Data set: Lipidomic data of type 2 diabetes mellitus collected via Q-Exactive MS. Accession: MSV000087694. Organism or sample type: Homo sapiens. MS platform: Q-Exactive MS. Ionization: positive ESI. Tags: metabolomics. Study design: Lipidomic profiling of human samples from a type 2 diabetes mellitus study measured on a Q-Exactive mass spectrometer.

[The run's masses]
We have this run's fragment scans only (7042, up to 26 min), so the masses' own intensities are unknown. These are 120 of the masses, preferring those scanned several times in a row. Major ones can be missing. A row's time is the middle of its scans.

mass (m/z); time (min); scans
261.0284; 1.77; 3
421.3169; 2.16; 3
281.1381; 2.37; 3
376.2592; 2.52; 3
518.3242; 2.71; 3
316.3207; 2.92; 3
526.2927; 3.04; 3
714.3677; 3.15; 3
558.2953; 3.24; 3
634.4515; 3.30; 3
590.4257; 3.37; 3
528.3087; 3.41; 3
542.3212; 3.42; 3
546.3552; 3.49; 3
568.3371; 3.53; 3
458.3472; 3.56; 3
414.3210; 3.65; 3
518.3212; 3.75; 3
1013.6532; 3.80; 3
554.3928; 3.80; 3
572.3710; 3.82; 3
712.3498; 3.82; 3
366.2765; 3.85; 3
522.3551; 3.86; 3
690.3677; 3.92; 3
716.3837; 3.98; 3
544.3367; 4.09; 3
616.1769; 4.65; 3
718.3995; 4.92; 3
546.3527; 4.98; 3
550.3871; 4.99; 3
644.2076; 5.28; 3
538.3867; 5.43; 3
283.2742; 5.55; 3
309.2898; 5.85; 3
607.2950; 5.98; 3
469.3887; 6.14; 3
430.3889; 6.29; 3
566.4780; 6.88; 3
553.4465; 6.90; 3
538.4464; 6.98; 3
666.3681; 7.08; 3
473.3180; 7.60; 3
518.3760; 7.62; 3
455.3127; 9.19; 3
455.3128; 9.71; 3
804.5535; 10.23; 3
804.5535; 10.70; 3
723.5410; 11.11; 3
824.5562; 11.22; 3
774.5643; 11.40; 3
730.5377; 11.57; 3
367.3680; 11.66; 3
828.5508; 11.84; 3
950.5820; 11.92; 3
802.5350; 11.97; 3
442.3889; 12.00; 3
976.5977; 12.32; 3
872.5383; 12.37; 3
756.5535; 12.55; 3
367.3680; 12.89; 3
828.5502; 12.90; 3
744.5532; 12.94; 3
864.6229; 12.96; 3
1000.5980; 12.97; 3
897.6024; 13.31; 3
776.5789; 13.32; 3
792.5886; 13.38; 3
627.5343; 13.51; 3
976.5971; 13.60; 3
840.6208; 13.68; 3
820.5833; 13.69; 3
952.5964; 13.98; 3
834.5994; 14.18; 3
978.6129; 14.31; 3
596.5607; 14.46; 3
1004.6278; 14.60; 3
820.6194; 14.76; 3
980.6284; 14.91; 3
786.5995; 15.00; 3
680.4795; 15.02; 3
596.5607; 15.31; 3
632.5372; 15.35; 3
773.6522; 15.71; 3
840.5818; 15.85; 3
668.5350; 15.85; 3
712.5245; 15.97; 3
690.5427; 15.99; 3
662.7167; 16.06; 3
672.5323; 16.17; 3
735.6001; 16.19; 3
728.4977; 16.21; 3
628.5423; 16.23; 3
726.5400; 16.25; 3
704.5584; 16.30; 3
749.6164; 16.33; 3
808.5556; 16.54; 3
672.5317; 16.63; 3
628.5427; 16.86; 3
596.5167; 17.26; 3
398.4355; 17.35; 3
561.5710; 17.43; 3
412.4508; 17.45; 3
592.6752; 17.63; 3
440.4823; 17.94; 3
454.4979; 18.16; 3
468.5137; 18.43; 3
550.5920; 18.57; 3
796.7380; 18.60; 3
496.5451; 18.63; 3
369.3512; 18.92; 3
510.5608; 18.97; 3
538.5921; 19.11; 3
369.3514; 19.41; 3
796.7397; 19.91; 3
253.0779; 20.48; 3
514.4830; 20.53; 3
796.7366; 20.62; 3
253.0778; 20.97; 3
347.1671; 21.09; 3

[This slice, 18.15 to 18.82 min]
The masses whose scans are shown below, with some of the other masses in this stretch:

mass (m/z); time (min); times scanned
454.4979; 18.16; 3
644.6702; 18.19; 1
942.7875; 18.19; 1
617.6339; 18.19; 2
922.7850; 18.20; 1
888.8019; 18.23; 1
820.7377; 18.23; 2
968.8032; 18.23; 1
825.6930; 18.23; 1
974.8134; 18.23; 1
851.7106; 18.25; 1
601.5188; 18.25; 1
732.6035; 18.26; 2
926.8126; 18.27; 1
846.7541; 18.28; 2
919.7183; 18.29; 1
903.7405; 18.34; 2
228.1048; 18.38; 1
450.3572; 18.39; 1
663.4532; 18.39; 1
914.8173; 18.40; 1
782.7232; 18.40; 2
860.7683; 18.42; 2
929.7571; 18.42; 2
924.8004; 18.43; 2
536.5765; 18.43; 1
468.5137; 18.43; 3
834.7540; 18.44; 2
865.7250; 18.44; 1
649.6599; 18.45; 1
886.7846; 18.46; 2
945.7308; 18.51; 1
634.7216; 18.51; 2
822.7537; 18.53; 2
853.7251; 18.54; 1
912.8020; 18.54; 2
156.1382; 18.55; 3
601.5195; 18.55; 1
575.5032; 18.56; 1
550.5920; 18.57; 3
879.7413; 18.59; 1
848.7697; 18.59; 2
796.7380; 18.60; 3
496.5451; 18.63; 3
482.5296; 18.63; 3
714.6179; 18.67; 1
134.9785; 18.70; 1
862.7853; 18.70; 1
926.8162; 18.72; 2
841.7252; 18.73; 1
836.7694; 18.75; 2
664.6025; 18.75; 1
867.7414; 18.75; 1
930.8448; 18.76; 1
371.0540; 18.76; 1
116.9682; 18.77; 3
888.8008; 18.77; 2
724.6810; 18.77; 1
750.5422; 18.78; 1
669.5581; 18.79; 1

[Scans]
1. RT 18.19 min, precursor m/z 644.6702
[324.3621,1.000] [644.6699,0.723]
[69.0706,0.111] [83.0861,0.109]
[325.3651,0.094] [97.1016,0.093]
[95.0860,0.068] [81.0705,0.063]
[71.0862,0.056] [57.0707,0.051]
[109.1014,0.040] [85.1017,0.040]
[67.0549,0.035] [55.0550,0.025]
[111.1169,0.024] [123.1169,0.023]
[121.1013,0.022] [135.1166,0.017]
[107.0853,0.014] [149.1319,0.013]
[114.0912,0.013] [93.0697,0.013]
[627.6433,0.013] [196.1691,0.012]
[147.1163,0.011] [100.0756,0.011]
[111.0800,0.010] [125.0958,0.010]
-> Best ion formula, uncertain: C44H86NO+.

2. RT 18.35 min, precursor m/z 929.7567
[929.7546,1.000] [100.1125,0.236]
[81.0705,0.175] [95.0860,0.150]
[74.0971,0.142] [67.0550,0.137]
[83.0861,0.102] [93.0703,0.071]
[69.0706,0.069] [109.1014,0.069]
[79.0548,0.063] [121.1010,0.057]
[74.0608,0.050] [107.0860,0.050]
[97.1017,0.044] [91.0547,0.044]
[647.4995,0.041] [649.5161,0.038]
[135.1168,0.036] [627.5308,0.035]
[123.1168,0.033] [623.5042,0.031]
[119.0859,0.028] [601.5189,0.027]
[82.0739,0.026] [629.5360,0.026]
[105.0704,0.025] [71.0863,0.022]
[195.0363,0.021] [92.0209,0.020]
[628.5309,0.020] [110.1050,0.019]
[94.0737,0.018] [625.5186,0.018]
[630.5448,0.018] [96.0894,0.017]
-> Best ion formula, uncertain: C59H102NaO6+. Estimated probability 0.83.
Assigned peaks:
  929.7546 C59H102NaO6+ precursor
  649.5161 C41H70NaO4+
  135.1168 C10H15+
  123.1168 C9H15+
  121.1010 C9H13+
  119.0859 C9H11+
  109.1014 C8H13+
  107.0860 C8H11+
  105.0704 C8H9+
  97.1017 C7H13+
  95.0860 C7H11+
  93.0703 C7H9+
  91.0547 C7H7+
  83.0861 C6H11+
  81.0705 C6H9+
  79.0548 C6H7+
  71.0863 C5H11+
  69.0706 C5H9+
  67.0550 C5H7+

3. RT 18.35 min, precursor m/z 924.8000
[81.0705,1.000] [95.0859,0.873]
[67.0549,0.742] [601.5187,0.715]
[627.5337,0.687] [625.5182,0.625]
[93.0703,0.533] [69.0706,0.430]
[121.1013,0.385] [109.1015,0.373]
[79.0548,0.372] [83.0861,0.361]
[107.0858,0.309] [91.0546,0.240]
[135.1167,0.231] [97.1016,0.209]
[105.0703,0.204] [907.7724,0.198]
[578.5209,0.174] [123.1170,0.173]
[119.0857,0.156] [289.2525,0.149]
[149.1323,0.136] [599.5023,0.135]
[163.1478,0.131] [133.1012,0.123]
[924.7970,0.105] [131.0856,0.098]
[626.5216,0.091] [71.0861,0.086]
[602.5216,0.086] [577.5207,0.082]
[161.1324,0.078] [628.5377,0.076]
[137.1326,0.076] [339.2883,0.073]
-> triacylglycerol; TG 56:6; C59H102O6; [M+NH4]+. Only the total of carbons and double bonds is known.
Assigned peaks:
  924.7970 C59H106NO6+ precursor
  601.5187 C39H69O4+
  577.5207 C37H69O4+
  289.2525 C20H33O+
  163.1478 C12H19+
  161.1324 C12H17+
  149.1323 C11H17+
  137.1326 C10H17+
  135.1167 C10H15+
  133.1012 C10H13+
  131.0856 C10H11+
  123.1170 C9H15+
  121.1013 C9H13+
  119.0857 C9H11+
  109.1015 C8H13+
  107.0858 C8H11+
  105.0703 C8H9+
  97.1016 C7H13+
  95.0859 C7H11+
  93.0703 C7H9+
  91.0546 C7H7+
  83.0861 C6H11+
  81.0705 C6H9+
  79.0548 C6H7+
  71.0861 C5H11+
  69.0706 C5H9+
  67.0549 C5H7+

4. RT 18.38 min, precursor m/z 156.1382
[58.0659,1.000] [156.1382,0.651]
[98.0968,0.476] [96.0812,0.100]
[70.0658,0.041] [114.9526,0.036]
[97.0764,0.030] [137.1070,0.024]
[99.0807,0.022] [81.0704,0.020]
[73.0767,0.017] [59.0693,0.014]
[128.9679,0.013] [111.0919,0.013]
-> Tentatively Triacetonamine, CC1(C)CC(=O)CC(C)(C)N1 (C9H17NO, [M+H]+). Estimated probability 0.66.
Possible structures for C9H17NO [M+H]+ (probability):
  Triacetonamine, CC1(C)CC(=O)CC(C)(C)N1 0.66
  other 0.34
Assigned peaks:
  156.1382 C9H18NO+ precursor
  98.0968 C6H12N+ loss of C3H6O
  96.0812 C6H10N+ loss of C3H8O
  70.0658 C4H8N+ loss of C5H10O
  58.0659 C3H8N+ loss of C6H10O

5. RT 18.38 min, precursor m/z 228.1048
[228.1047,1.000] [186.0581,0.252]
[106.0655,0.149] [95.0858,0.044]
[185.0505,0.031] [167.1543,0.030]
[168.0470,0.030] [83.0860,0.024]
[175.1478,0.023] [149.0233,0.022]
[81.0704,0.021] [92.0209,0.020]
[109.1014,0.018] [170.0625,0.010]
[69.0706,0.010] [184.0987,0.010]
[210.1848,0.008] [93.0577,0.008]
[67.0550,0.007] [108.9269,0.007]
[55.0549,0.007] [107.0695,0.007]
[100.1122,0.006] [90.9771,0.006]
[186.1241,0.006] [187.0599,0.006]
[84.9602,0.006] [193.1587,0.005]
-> Best ion formula, uncertain: C11H18NO2S+. This spectrum alone may not be enough to confirm it. Estimated probability 0.75.
Assigned peaks:
  228.1047 C11H18NO2S+ precursor
  186.0581 C8H12NO2S+ loss of C3H6
  185.0505 C8H11NO2S+•
  109.1014 C8H13+ loss of C3H5NO2S
  106.0655 C7H8N+ loss of C4H10O2S
  95.0858 C7H11+ loss of C4H7NO2S
  83.0860 C6H11+ loss of C5H7NO2S
  81.0704 C6H9+ loss of C5H9NO2S

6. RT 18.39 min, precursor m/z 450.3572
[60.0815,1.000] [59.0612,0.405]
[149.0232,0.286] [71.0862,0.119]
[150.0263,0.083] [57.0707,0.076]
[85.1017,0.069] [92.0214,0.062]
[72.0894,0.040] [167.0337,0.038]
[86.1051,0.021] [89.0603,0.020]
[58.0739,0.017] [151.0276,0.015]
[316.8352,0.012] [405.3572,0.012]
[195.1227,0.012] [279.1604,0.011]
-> Low-mass fragments fit 85.1017 C6H13+, 71.0862 C5H11+. No formula scored well. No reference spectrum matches.

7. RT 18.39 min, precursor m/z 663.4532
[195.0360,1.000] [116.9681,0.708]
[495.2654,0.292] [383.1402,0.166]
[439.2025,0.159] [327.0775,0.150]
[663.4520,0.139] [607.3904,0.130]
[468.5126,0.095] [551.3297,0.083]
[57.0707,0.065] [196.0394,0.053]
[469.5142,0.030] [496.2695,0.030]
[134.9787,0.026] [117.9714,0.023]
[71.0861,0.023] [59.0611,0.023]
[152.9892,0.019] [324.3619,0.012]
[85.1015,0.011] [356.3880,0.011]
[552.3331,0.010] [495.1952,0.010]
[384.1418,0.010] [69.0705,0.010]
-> Ion C42H64O4P+, likely [M+H]+ of C42H63O4P; structure open.

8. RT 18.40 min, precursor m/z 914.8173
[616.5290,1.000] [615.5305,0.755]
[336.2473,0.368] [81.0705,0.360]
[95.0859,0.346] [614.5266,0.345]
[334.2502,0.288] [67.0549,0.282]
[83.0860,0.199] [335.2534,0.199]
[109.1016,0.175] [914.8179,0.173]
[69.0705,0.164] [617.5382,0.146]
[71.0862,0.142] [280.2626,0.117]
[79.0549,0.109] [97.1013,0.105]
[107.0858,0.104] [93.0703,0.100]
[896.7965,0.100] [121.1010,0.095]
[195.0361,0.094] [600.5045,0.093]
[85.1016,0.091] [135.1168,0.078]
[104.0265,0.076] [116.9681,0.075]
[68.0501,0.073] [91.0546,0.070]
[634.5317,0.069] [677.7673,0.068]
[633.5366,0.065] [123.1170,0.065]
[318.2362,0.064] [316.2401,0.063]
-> Composition C58H108NO6+; not identified further. Estimated probability 0.92.
Assigned peaks:
  914.8179 C58H108NO6+ precursor
  617.5382 C39H71NO4+•
  614.5266 C40H70O4+•
  334.2502 C21H34O3+•
  135.1168 C10H15+
  123.1170 C9H15+
  121.1010 C9H13+
  109.1016 C8H13+
  107.0858 C8H11+
  97.1013 C7H13+
  95.0859 C7H11+
  93.0703 C7H9+
  91.0546 C7H7+
  85.1016 C6H13+
  83.0860 C6H11+
  81.0705 C6H9+
  79.0549 C6H7+
  71.0862 C5H11+
  69.0705 C5H9+
  67.0549 C5H7+

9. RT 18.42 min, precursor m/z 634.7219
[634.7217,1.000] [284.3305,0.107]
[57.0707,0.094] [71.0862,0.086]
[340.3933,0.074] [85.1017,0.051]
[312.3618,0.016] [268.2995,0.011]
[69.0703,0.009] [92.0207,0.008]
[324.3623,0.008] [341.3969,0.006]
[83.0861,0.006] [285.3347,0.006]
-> Best ion formula, uncertain: C44H92N+. Estimated probability 0.82.
Assigned peaks:
  634.7217 C44H92N+ precursor
  324.3623 C22H46N+
  85.1017 C6H13+
  83.0861 C6H11+
  71.0862 C5H11+
  69.0703 C5H9+
  57.0707 C4H9+

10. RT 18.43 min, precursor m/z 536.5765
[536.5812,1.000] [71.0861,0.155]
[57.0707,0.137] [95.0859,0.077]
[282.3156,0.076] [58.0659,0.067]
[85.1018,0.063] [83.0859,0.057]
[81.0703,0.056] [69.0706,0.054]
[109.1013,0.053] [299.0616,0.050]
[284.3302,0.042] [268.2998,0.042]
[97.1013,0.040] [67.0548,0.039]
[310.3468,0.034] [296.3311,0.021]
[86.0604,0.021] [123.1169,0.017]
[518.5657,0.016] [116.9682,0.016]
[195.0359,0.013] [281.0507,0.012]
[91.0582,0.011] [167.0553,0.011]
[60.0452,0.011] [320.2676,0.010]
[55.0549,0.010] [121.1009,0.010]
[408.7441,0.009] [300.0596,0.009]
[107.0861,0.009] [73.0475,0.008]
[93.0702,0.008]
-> Low-mass fragments fit 123.1169 C9H15+, 109.1013 C8H13+, 107.0861 C8H11+, 97.1013 C7H13+, 95.0859 C7H11+, 93.0702 C7H9+, 86.0604 C4H8NO+, 85.1018 C6H13+, 83.0859 C6H11+, 81.0703 C6H9+, 71.0861 C5H11+, 69.0706 C5H9+, 67.0548 C5H7+, 55.0549 C4H7+. No formula scored well. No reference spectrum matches.

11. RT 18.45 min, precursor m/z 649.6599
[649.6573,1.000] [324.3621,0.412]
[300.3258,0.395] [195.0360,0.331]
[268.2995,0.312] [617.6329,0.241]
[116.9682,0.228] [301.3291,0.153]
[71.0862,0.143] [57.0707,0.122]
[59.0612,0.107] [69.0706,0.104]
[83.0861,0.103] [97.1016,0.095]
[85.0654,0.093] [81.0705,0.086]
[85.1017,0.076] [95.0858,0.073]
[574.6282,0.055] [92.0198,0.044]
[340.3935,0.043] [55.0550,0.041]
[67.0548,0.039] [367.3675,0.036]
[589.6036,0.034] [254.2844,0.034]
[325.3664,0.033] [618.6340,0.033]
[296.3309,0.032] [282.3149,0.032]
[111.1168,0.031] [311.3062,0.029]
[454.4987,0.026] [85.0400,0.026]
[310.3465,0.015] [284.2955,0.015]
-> Precursor loses C2H5NO2 to 574.6282. Low-mass fragments fit 111.1168 C8H15+, 97.1016 C7H13+, 95.0858 C7H11+, 85.1017 C6H13+, 85.0654 C5H9O+, 85.0400 C3H5N2O+, 83.0861 C6H11+, 81.0705 C6H9+, 71.0862 C5H11+, 69.0706 C5H9+, 67.0548 C5H7+. No formula scored well. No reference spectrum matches.

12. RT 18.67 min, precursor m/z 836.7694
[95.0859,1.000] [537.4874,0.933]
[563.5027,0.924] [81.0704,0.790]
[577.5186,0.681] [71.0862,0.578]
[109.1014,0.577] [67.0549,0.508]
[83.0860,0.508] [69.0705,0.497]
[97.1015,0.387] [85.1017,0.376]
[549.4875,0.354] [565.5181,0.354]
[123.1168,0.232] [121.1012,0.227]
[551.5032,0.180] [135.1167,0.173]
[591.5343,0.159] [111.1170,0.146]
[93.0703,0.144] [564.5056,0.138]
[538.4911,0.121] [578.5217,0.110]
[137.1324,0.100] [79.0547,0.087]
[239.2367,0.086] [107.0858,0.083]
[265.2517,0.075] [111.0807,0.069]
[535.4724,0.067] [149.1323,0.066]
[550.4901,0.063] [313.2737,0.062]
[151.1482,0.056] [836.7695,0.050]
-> Level 3: TG 49:1 | C52H98O6 | [M+NH4]+. Only the total of carbons and double bonds is known.
Assigned peaks:
  836.7695 C52H102NO6+ precursor
  591.5343 C38H71O4+
  577.5186 C37H69O4+
  551.5032 C35H67O4+
  549.4875 C35H65O4+
  537.4874 C34H65O4+
  535.4724 C34H63O4+
  313.2737 C19H37O3+
  239.2367 C16H31O+
  151.1482 C11H19+
  149.1323 C11H17+
  137.1324 C10H17+
  135.1167 C10H15+
  123.1168 C9H15+
  121.1012 C9H13+
  111.1170 C8H15+
  111.0807 C7H11O+
  109.1014 C8H13+
  107.0858 C8H11+
  97.1015 C7H13+
  95.0859 C7H11+
  93.0703 C7H9+
  85.1017 C6H13+
  83.0860 C6H11+
  81.0704 C6H9+
  79.0547 C6H7+
  71.0862 C5H11+
  69.0705 C5H9+
  67.0549 C5H7+

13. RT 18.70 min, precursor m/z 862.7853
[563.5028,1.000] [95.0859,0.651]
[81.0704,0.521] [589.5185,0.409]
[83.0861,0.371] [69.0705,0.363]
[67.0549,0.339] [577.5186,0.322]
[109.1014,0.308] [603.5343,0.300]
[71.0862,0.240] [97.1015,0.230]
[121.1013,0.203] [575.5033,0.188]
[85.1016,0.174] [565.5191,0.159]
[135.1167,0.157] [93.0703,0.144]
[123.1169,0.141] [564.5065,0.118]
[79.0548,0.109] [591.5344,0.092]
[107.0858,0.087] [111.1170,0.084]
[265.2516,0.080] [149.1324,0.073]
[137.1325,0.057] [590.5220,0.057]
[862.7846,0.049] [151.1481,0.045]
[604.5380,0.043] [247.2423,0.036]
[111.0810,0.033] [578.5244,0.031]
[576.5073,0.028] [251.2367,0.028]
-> [M+NH4]+ of TG 51:2, C54H100O6 (rule-based lipid annotation). Sum composition; the individual chains are not resolved.
Assigned peaks:
  862.7846 C54H104NO6+ precursor
  603.5343 C39H71O4+
  591.5344 C38H71O4+
  589.5185 C38H69O4+
  577.5186 C37H69O4+
  575.5033 C37H67O4+
  565.5191 C36H69O4+
  151.1481 C11H19+
  149.1324 C11H17+
  137.1325 C10H17+
  135.1167 C10H15+
  123.1169 C9H15+
  121.1013 C9H13+
  111.1170 C8H15+
  109.1014 C8H13+
  107.0858 C8H11+
  97.1015 C7H13+
  95.0859 C7H11+
  93.0703 C7H9+
  85.1016 C6H13+
  83.0861 C6H11+
  81.0704 C6H9+
  79.0548 C6H7+
  71.0862 C5H11+
  69.0705 C5H9+
  67.0549 C5H7+

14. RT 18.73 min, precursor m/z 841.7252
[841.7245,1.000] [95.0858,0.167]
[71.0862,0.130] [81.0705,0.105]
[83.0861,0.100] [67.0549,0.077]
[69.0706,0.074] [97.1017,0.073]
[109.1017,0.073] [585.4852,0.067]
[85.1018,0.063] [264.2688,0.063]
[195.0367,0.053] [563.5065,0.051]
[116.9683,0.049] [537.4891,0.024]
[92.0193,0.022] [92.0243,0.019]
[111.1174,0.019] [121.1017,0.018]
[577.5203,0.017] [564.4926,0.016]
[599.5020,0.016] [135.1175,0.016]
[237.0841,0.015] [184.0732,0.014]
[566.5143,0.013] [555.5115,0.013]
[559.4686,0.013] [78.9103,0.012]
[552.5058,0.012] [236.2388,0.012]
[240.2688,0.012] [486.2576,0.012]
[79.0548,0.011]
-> Appears at about the same time as scan 12, and together they fit one molecule, C52H98O6, as [M+NH4]+ there and [M+Na]+ here. The ion is then C52H98NaO6+.
Assigned peaks:
  841.7245 C52H98NaO6+ precursor
  599.5020 C37H68NaO4+
  585.4852 C36H66NaO4+
  577.5203 C37H69O4+
  563.5065 C36H67O4+
  555.5115 C36H68NaO2+
  537.4891 C34H65O4+
  135.1175 C10H15+
  121.1017 C9H13+
  111.1174 C8H15+
  109.1017 C8H13+
  97.1017 C7H13+
  95.0858 C7H11+
  85.1018 C6H13+
  83.0861 C6H11+
  81.0705 C6H9+
  79.0548 C6H7+
  71.0862 C5H11+
  69.0706 C5H9+
  67.0549 C5H7+

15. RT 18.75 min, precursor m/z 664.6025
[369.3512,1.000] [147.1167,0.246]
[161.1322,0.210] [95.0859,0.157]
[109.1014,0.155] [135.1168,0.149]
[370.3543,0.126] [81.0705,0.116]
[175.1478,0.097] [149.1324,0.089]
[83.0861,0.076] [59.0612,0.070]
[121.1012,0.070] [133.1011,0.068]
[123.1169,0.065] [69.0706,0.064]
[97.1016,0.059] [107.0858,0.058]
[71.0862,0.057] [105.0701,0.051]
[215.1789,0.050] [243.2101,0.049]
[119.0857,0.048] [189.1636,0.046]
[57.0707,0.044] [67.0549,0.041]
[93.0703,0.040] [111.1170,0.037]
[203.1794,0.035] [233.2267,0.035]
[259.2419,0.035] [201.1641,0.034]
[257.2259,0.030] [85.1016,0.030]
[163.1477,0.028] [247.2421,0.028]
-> Fragments are those of a cholesteryl ester. Mass fits CE 18:3, C45H74O2, as [M+NH4]+.
Assigned peaks:
  369.3512 C27H45+
  189.1636 C14H21+
  175.1478 C13H19+
  161.1322 C12H17+
  149.1324 C11H17+
  147.1167 C11H15+
  135.1168 C10H15+
  133.1011 C10H13+
  123.1169 C9H15+
  121.1012 C9H13+
  119.0857 C9H11+
  109.1014 C8H13+
  107.0858 C8H11+
  105.0701 C8H9+
  97.1016 C7H13+
  95.0859 C7H11+
  83.0861 C6H11+
  81.0705 C6H9+
  71.0862 C5H11+
  69.0706 C5H9+
  67.0549 C5H7+
  57.0707 C4H9+

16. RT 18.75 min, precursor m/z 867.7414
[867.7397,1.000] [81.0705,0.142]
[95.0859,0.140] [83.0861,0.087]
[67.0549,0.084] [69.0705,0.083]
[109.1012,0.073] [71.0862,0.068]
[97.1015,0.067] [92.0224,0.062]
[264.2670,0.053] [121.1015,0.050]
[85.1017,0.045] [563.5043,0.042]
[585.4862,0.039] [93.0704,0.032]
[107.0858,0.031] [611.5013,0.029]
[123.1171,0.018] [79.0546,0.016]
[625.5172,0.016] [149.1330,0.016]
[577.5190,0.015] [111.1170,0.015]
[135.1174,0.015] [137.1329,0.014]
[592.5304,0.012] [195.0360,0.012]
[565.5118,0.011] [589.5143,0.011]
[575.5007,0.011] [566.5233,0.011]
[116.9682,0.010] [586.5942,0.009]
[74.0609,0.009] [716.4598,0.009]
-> Comes out with scan 13, and together they fit one molecule, C54H100O6, as [M+NH4]+ there and [M+Na]+ here. So this ion is probably C54H100NaO6+.
Assigned peaks:
  867.7397 C54H100NaO6+ precursor
  625.5172 C39H70NaO4+
  611.5013 C38H68NaO4+
  585.4862 C36H66NaO4+
  575.5007 C35H68NaO4+
  149.1330 C11H17+
  137.1329 C10H17+
  135.1174 C10H15+
  123.1171 C9H15+
  121.1015 C9H13+
  111.1170 C8H15+
  109.1012 C8H13+
  107.0858 C8H11+
  97.1015 C7H13+
  95.0859 C7H11+
  93.0704 C7H9+
  85.1017 C6H13+
  83.0861 C6H11+
  81.0705 C6H9+
  79.0546 C6H7+
  71.0862 C5H11+
  69.0705 C5H9+
  67.0549 C5H7+

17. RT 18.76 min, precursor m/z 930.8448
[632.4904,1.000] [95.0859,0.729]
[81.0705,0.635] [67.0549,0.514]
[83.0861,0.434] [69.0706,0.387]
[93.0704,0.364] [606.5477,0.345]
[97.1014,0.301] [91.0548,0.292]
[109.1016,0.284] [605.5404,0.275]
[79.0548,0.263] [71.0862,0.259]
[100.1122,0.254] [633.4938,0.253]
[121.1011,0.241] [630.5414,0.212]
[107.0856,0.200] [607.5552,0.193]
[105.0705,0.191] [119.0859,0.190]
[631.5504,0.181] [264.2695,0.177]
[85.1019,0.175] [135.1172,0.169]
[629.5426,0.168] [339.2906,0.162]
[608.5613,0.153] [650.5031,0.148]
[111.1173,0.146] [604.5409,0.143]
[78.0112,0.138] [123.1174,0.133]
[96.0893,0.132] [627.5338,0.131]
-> Composition C59H112NO6+; not identified further. Estimated probability 0.97. Class: Glycerolipids.
Assigned peaks:
  608.5613 C38H74NO4+
  606.5477 C38H72NO4+
  605.5404 C38H71NO4+•
  339.2906 C21H39O3+
  264.2695 C18H34N+
  135.1172 C10H15+
  123.1174 C9H15+
  121.1011 C9H13+
  119.0859 C9H11+
  111.1173 C8H15+
  109.1016 C8H13+
  107.0856 C8H11+
  105.0705 C8H9+
  97.1014 C7H13+
  95.0859 C7H11+
  93.0704 C7H9+
  91.0548 C7H7+
  85.1019 C6H13+
  83.0861 C6H11+
  81.0705 C6H9+
  79.0548 C6H7+
  71.0862 C5H11+
  69.0706 C5H9+
  67.0549 C5H7+

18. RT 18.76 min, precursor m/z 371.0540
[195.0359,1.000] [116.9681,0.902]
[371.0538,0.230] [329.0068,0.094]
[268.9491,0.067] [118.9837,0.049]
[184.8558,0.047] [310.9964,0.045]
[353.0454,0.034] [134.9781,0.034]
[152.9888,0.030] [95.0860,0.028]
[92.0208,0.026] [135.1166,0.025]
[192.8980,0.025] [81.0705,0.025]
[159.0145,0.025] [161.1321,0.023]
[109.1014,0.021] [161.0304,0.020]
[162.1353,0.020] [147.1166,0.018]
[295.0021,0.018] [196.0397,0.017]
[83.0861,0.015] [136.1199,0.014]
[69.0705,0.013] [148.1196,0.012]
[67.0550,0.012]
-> Likely metal adduct ion. Estimated probability 0.78.

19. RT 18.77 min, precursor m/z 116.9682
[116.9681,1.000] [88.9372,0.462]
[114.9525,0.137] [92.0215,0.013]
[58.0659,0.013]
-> Likely inorganic or metal-containing ion. Estimated probability 0.80.

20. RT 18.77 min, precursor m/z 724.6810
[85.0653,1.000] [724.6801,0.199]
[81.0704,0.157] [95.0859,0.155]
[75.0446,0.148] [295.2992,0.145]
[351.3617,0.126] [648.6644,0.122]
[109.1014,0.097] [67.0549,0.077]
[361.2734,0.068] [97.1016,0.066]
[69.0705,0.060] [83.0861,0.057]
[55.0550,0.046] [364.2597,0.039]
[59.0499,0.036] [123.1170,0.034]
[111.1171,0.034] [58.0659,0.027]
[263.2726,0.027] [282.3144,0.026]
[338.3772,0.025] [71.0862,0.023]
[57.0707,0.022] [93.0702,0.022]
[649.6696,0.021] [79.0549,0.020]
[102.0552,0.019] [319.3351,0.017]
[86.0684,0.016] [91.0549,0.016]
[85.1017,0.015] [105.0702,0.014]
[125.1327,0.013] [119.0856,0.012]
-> Best ion formula, uncertain: C45H90NO5+. Estimated probability 0.83.
Assigned peaks:
  724.6801 C45H90NO5+ precursor
  361.2734 C23H37O3+
  109.1014 C8H13+
  97.1016 C7H13+
  95.0859 C7H11+
  85.0653 C5H9O+
  83.0861 C6H11+
  81.0704 C6H9+
  75.0446 C3H7O2+
  69.0705 C5H9+
  67.0549 C5H7+
  55.0550 C4H7+

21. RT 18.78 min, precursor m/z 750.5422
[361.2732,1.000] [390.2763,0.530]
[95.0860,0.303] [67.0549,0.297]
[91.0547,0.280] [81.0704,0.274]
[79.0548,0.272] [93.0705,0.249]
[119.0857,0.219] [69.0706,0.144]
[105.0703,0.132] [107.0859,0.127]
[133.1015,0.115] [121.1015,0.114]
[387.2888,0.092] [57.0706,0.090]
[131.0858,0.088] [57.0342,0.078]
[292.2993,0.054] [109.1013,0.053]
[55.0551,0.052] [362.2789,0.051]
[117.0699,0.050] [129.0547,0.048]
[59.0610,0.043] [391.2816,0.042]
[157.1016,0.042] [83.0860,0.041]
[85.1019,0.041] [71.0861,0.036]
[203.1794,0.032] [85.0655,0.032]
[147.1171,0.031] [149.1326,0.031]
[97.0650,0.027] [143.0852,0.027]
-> Composition C43H77NO7P+; not identified further. Estimated probability 1.00. Class: Glycerophospholipids.
Assigned peaks:
  390.2763 C24H38O4+•
  157.1016 C12H13+
  133.1015 C10H13+
  131.0858 C10H11+
  129.0547 C6H9O3+
  121.1015 C9H13+
  119.0857 C9H11+
  117.0699 C9H9+
  109.1013 C8H13+
  107.0859 C8H11+
  105.0703 C8H9+
  95.0860 C7H11+
  93.0705 C7H9+
  91.0547 C7H7+
  85.1019 C6H13+
  83.0860 C6H11+
  81.0704 C6H9+
  79.0548 C6H7+
  69.0706 C5H9+
  67.0549 C5H7+
  57.0706 C4H9+
  57.0342 C3H5O+
  55.0551 C4H7+

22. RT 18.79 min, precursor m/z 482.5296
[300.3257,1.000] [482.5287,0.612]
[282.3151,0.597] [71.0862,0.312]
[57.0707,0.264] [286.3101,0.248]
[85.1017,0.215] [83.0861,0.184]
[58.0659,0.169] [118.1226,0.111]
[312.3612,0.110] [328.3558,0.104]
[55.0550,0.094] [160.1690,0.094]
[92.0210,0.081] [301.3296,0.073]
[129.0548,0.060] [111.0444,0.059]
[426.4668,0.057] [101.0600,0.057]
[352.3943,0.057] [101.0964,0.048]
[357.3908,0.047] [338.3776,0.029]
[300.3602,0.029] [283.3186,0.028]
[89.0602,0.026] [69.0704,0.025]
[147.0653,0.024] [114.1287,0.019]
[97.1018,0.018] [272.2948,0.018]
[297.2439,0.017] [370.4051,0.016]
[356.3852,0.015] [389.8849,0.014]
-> Composition C32H68NO+; not identified further.

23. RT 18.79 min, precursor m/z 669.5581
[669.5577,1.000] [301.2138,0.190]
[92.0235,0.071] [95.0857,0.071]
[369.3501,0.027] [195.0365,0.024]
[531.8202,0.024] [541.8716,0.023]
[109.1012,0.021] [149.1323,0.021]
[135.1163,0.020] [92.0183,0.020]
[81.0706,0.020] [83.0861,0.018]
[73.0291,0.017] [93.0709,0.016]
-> Appears at about the same time as scan 15, and the two masses fit one molecule, C45H74O2, as [M+NH4]+ there and [M+Na]+ here. Likely the lipid CE 18:3 (C45H74O2, [M+Na]+). This scan alone may not settle the call. Estimated probability 0.74.
Assigned peaks:
  669.5577 C45H74NaO2+ precursor
  301.2138 C18H30NaO2+
  149.1323 C11H17+
  135.1163 C10H15+
  109.1012 C8H13+
  95.0857 C7H11+
  93.0709 C7H9+
  83.0861 C6H11+
  81.0706 C6H9+
  73.0291 C3H5O2+

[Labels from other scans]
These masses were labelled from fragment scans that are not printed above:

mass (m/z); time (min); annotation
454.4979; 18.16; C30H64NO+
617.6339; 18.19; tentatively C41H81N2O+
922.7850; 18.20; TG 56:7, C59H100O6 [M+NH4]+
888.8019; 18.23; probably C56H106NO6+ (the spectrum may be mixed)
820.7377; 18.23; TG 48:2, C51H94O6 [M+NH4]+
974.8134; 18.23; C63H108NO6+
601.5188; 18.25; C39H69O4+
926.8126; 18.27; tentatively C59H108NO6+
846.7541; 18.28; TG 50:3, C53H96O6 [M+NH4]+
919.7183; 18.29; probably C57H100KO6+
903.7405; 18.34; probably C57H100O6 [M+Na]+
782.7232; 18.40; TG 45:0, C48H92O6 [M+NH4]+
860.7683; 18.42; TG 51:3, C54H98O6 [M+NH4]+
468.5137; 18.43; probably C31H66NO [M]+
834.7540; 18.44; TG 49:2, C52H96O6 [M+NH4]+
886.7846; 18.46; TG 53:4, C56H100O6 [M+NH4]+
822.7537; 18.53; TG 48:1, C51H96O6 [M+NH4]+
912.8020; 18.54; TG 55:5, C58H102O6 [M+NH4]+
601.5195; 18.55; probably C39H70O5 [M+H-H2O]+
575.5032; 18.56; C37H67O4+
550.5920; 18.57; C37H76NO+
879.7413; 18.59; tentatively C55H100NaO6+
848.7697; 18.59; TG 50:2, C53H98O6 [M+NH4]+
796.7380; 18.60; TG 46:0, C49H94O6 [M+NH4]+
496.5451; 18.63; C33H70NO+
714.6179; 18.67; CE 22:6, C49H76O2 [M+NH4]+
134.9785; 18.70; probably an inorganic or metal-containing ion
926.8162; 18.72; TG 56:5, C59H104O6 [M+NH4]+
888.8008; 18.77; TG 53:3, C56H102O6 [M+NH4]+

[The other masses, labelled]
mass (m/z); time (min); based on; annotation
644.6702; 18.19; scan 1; tentatively C44H86NO+
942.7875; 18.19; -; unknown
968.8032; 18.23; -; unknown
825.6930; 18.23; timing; probably [M+Na]+ of the molecule that gives 820.7377 (TG 48:2)
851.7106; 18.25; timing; probably [M+Na]+ of the molecule that gives 846.7541 (TG 50:3)
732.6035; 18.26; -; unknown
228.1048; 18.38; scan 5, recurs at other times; tentatively C11H18NO2S+ (perhaps background, or a peak's tail)
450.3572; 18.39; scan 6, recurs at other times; unknown (perhaps background, or a peak's tail)
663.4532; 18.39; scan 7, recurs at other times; probably C42H63O4P [M+H]+ (perhaps background, or a peak's tail)
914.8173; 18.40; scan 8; C58H108NO6+
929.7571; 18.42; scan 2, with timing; probably [M+Na]+ of the molecule that gives 924.8004 (TG 56:6)
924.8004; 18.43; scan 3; TG 56:6, C59H102O6 [M+NH4]+
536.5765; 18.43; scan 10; unknown
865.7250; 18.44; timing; probably [M+Na]+ of the molecule that gives 860.7683 (TG 51:3)
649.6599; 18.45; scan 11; unknown
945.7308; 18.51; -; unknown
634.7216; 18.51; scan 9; tentatively C44H92N+
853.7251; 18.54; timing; probably [M+Na]+ of the molecule that gives 848.7697 (TG 50:2)
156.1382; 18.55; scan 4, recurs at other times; tentatively Triacetonamine, C9H17NO [M+H]+, usually a lab contaminant (perhaps background, or a peak's tail)
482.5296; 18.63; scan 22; probably C32H68NO+
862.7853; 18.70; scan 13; TG 51:2, C54H100O6 [M+NH4]+
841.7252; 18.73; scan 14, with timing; probably [M+Na]+ of the molecule that gives 836.7694 (TG 49:1)
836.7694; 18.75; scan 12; TG 49:1, C52H98O6 [M+NH4]+
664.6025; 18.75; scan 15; CE 18:3, C45H74O2 [M+NH4]+
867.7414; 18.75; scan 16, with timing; probably [M+Na]+ of the molecule that gives 862.7853 (TG 51:2)
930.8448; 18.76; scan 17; C59H112NO6+
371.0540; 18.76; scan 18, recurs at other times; probably a metal adduct ion (perhaps background, or a peak's tail)
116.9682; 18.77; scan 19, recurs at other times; probably an inorganic or metal-containing ion (perhaps background, or a peak's tail)
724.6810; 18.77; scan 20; tentatively C45H90NO5+
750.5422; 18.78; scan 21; C43H77NO7P+
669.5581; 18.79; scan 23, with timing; probably [M+Na]+ of the molecule that gives 664.6025 (CE 18:3)

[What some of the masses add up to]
- At 18.23 min, 2 masses probably come from one molecule, TG 48:2 (C51H94O6): 820.7377 [M+NH4]+ and 825.6930 [M+Na]+.
- At 18.28 min, 2 masses probably come from one molecule, TG 50:3 (C53H96O6): 846.7541 [M+NH4]+ and 851.7106 [M+Na]+.
- At 18.42 min, 2 masses probably come from one molecule, TG 51:3 (C54H98O6): 860.7683 [M+NH4]+ and 865.7250 [M+Na]+.
- At 18.43 min, 2 masses probably come from one molecule, TG 56:6 (C59H102O6): 924.8004 [M+NH4]+ and 929.7571 [M+Na]+.
- At 18.59 min, 2 masses probably come from one molecule, TG 50:2 (C53H98O6): 848.7697 [M+NH4]+ and 853.7251 [M+Na]+.
- At 18.70 min, 2 masses probably come from one molecule, TG 51:2 (C54H100O6): 862.7853 [M+NH4]+ and 867.7414 [M+Na]+.
- At 18.75 min, 2 masses probably come from one molecule, TG 49:1 (C52H98O6): 836.7694 [M+NH4]+ and 841.7252 [M+Na]+.
- At 18.75 min, 2 masses probably come from one molecule, CE 18:3 (C45H74O2): 664.6025 [M+NH4]+ and 669.5581 [M+Na]+.